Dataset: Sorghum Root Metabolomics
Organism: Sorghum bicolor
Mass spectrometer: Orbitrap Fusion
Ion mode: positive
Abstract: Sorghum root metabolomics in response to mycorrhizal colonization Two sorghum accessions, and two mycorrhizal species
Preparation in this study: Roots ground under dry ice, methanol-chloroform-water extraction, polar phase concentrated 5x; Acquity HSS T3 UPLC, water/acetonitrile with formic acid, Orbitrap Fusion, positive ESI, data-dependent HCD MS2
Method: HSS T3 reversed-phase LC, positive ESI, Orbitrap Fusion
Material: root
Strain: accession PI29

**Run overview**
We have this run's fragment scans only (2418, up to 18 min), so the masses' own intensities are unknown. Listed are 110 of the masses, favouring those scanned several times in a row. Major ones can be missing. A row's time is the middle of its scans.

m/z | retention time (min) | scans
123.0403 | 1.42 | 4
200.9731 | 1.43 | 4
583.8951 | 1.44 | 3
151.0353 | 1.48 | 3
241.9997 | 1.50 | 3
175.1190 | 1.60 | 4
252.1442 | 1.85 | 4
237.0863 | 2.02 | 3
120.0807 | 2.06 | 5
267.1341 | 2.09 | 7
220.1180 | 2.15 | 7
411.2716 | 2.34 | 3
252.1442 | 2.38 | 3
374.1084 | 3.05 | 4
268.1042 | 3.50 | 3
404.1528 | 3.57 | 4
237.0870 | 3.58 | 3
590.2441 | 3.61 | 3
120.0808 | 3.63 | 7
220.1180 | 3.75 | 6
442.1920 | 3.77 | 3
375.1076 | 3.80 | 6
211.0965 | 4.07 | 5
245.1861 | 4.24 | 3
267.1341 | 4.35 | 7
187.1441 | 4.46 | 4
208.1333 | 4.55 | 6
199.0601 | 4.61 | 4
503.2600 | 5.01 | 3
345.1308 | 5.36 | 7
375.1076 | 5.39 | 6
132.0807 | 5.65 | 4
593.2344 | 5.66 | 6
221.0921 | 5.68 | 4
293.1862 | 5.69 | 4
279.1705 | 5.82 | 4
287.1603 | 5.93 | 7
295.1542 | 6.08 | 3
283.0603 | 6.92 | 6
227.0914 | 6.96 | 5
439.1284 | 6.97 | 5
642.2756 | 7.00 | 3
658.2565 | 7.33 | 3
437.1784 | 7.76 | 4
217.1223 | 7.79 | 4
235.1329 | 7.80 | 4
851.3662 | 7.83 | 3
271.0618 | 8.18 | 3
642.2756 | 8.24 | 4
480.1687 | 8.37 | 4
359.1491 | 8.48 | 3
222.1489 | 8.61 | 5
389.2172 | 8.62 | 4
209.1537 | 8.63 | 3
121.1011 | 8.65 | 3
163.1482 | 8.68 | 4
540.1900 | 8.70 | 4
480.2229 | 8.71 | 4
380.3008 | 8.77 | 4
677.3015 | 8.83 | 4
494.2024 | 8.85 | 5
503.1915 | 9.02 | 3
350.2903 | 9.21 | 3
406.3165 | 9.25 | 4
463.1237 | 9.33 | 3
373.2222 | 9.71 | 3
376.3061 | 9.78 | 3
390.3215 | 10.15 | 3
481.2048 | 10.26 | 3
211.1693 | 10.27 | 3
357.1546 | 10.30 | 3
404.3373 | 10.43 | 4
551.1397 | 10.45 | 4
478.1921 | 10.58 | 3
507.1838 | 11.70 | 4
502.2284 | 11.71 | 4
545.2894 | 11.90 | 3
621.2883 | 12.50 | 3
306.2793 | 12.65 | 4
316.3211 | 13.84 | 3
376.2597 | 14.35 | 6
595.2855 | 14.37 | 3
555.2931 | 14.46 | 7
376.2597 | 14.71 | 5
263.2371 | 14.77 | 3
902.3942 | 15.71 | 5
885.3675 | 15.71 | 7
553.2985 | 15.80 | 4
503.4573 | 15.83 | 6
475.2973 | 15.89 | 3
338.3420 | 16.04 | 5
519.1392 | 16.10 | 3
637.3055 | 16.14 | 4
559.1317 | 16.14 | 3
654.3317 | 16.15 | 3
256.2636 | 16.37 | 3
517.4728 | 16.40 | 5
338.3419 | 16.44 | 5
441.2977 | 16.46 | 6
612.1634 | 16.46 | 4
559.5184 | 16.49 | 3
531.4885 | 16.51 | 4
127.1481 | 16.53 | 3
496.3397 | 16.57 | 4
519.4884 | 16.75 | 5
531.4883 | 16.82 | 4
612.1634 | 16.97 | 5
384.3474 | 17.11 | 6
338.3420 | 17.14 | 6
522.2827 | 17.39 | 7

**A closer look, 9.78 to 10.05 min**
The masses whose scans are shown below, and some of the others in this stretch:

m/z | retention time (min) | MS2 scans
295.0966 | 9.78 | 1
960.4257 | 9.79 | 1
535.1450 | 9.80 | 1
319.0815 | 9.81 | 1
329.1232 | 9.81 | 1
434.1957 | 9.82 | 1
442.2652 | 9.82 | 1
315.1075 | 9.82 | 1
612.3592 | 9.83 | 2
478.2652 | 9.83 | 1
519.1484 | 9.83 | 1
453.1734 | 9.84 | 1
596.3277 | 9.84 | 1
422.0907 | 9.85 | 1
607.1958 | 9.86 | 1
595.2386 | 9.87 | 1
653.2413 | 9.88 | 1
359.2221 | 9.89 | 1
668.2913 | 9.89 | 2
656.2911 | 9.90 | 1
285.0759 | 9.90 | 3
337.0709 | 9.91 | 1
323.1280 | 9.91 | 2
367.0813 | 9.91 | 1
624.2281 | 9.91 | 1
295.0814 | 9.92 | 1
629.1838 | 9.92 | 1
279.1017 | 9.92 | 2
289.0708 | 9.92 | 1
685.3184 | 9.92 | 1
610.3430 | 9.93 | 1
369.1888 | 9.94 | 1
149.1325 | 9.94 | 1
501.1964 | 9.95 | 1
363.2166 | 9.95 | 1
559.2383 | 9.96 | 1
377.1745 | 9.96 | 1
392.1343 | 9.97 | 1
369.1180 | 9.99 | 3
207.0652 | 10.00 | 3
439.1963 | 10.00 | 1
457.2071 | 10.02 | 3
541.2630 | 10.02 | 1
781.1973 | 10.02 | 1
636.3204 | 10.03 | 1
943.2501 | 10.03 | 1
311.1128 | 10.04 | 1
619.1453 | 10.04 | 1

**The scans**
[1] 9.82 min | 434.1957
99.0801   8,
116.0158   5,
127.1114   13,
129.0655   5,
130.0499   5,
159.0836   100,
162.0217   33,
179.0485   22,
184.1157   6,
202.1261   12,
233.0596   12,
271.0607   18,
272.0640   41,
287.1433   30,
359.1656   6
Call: C18H32N3O7S+; most likely C18H31N3O7S as [M+H]+. No structure assigned.
Possible structures for C18H31N3O7S [M+H]+ (probability):
  CCCCCC(=O)CCSCC(NC(=O)CCC(N)C(=O)O)C(=O)NCC(=O)O (in silico): 0.21
  other: 0.79

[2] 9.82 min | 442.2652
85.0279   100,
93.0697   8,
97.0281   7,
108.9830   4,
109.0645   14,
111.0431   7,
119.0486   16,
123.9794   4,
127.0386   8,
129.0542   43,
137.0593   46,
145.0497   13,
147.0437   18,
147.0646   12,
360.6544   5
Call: C19H40NO10+; most likely C19H36O10 as [M+NH4]+. No structure assigned.

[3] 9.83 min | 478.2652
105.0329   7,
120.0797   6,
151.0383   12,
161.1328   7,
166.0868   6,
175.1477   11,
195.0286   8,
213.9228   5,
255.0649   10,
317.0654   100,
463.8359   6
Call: Ion formula probably C22H40NO10+. Another ion of the same compound would help confirm this. Much of the strong signal is not assigned to this ion.

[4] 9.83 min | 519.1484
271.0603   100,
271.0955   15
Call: Ion formula probably C25H27O12+.

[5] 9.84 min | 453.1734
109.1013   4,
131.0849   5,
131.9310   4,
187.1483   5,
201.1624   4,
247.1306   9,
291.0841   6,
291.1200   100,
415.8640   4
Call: Losses from the precursor: C6H10O5 to 291.1200. Ion formula probably C20H30NaO10+.

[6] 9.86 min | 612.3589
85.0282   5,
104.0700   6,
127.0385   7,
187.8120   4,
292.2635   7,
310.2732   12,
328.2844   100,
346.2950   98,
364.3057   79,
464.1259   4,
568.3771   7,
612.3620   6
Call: C28H54NO13+; most likely C28H53NO13 as [M+H]+. No structure assigned.

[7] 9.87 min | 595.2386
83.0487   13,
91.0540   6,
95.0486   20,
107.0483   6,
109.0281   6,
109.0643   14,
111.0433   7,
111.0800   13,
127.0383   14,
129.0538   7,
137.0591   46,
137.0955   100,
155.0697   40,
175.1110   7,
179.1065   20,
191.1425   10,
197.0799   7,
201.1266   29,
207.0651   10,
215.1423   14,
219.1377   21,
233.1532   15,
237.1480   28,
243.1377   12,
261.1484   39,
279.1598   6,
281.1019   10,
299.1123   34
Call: The ion is C29H39O13+.

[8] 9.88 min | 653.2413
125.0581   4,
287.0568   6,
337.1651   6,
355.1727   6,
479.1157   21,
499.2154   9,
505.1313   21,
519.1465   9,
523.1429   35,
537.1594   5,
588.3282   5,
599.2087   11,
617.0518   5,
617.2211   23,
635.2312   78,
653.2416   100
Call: Best formula C30H35F3N4O9 as [M+H]+; not identified further.

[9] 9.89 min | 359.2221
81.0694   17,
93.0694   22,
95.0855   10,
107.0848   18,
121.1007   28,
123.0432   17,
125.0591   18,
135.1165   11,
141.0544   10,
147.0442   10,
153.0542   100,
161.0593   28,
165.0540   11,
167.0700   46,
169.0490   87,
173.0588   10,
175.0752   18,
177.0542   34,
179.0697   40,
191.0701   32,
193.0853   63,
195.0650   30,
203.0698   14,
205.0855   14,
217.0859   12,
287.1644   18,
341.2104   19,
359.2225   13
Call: The ion is C22H31O4+.

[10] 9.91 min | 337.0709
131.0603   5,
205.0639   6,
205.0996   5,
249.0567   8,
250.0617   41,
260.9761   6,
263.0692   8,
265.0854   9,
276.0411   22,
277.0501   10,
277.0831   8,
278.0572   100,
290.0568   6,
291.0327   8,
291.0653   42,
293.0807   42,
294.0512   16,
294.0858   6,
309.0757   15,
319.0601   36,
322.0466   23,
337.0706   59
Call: C19H13O6+; most likely C19H12O6 as [M+H]+. No structure assigned.
Possible structures for C19H12O6 [M+H]+ (probability):
  4-(4-methoxy-7-oxofuro[3,2-g]chromen-9-yl)benzoic acid, COc1c2ccoc2c(-c2ccc(C(=O)O)cc2)c2oc(=O)ccc12: 0.11
  4-(9-methoxy-7-oxofuro[3,2-g]chromen-3-yl)benzoic acid, COc1c2oc(=O)ccc2cc2c(-c3ccc(C(=O)O)cc3)coc12: 0.09
  COc1cc(C(=O)O)cc2c(=O)oc3c4cccc(O)c4ccc3c12 (in silico): 0.05
  other: 0.75

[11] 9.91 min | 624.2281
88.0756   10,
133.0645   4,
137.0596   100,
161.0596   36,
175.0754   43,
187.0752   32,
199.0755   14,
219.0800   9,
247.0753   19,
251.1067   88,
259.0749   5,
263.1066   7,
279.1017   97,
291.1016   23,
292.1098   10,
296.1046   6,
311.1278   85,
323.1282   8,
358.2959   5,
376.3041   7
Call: C29H38NO14+; most likely C29H34O14 as [M+NH4]+. No structure assigned.
Possible structures for C29H34O14 [M+NH4]+ (probability):
  COc1cc(C2Oc3c(OC)cc(C=CCOC4OC(COC(=O)CC(=O)O)C(O)C(O)C4O)cc3C2CO)ccc1O (in silico): 0.10
  other: 0.90

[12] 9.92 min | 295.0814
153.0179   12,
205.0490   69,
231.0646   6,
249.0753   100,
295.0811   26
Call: C14H15O7+; most likely C14H14O7 as [M+H]+. No structure assigned.
Possible structures for C14H14O7 [M+H]+ (probability):
  O=C(O)C(O)CCCc1cc(=O)c2c(O)cc(O)cc2o1 (in silico): 0.15
  other: 0.85

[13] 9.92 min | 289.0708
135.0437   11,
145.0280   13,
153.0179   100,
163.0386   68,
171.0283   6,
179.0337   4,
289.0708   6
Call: Eriodictyol, C15H12O6, [M+H]+, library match (level 2). SMILES O=C1CC(c2ccc(O)c(O)c2)Oc2cc(O)cc(O)c21 The isomer O=C1c2cc(O)cc(O)c2OCC1c1ccc(O)c(O)c1 fits about as well.

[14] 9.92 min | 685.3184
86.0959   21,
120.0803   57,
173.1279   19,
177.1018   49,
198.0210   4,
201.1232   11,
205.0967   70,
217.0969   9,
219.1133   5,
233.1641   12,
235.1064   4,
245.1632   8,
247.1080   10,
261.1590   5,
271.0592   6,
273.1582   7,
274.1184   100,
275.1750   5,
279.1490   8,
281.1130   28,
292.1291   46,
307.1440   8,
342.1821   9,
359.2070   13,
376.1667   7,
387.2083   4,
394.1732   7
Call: C33H45N6O10+; most likely C33H44N6O10 as [M+H]+. No structure assigned.
Possible structures for C33H44N6O10 [M+H]+ (probability):
  CC(C)CC(NC(=O)C(CO)NC(=O)C(Cc1ccccc1)NC(=O)CN)C(=O)NC(Cc1ccccc1)C(=O)NC(CC(=O)O)C(=O)O (in silico): 0.14
  other: 0.86

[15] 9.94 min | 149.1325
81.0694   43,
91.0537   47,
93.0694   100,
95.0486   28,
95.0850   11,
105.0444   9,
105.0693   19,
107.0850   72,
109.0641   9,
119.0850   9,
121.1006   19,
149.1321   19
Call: The ion is C11H17+.

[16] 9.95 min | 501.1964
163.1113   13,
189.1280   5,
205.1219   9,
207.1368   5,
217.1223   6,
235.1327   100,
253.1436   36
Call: C23H33O12+; most likely C23H32O12 as [M+H]+. No structure assigned.

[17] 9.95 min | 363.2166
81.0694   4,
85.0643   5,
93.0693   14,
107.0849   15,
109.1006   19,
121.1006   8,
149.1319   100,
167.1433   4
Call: The ion is C21H31O5+.

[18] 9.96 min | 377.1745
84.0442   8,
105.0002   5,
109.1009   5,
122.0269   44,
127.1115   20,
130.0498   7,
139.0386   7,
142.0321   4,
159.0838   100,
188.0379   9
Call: C16H29N2O6S+; most likely C16H28N2O6S as [M+H]+. No structure assigned. Class: Carboxylic acids and derivatives.

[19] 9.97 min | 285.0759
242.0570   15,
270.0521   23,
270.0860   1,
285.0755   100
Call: [M+H]+ of C16H12O5; a weak lead is Acacetin, COc1ccc(-c2cc(=O)c3c(O)cc(O)cc3o2)cc1 or something close to it.
Possible structures for C16H12O5 [M+H]+ (probability):
  Acacetin, COc1ccc(-c2cc(=O)c3c(O)cc(O)cc3o2)cc1: 0.21
  Genkwanin, COc1cc(O)c2c(=O)cc(-c3ccc(O)cc3)oc2c1: 0.08
  other: 0.71

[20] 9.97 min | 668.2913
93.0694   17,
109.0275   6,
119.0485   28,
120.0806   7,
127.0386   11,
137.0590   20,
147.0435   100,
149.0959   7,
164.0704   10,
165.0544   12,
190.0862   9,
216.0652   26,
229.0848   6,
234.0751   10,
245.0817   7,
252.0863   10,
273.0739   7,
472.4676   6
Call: C32H46NO14+; most likely C32H45NO14 as [M+H]+. No structure assigned.

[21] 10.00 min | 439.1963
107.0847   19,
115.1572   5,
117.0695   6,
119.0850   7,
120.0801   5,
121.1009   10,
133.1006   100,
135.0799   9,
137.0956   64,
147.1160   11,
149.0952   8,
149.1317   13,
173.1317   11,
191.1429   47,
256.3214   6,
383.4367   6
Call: The ion is C22H31O9+.

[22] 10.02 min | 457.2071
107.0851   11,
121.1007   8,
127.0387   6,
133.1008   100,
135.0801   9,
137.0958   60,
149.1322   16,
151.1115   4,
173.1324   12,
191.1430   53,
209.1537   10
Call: The ion is C22H33O10+.

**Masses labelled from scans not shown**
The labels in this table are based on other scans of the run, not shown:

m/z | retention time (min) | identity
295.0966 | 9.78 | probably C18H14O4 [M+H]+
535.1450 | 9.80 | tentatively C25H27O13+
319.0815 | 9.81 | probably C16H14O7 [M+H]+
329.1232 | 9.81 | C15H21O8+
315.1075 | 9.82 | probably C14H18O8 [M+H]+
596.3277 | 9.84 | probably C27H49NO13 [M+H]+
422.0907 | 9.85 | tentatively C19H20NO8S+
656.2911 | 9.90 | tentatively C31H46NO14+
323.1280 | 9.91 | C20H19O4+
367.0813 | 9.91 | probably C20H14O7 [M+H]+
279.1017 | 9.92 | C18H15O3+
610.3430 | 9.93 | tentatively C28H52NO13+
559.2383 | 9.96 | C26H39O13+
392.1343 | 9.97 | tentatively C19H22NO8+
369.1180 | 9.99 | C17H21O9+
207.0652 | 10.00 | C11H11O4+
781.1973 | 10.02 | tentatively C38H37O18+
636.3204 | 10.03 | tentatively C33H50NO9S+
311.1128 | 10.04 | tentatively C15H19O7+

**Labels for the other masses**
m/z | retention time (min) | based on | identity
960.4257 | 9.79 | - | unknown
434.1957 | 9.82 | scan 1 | probably C18H31N3O7S [M+H]+
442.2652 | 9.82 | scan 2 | probably C19H36O10 [M+NH4]+
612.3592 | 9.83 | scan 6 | probably C28H53NO13 [M+H]+
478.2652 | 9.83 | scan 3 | tentatively C22H40NO10+ (the spectrum may be mixed)
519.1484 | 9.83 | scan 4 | tentatively C25H27O12+
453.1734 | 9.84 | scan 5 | tentatively C20H30NaO10+
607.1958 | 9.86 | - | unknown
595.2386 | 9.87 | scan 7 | C29H39O13+
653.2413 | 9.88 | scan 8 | probably C30H35F3N4O9 [M+H]+
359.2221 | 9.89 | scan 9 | C22H31O4+
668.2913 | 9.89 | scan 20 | probably C32H45NO14 [M+H]+
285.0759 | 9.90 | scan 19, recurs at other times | tentatively Acacetin or an isomer, C16H12O5 [M+H]+ (perhaps background, or a peak's tail)
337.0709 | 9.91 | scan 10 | probably C19H12O6 [M+H]+
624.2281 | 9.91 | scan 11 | probably C29H34O14 [M+NH4]+
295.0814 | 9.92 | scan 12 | probably C14H14O7 [M+H]+
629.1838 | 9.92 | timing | probably [M+Na]+ of the molecule that gives 624.2281 (C29H34O14)
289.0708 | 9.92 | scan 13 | putatively Eriodictyol or an isomer, C15H12O6 [M+H]+
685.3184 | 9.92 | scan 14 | probably C33H44N6O10 [M+H]+
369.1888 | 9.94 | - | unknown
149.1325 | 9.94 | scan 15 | C11H17+
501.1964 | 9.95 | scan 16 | probably C23H32O12 [M+H]+
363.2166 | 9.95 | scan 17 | C21H31O5+
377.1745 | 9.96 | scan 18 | probably C16H28N2O6S [M+H]+
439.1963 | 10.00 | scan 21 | C22H31O9+
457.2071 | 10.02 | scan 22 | C22H33O10+
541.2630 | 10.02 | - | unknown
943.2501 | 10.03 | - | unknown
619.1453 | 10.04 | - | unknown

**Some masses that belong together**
- At 9.91 min, 2 masses probably come from one molecule, C29H34O14: 624.2281 [M+NH4]+ and 629.1838 [M+Na]+.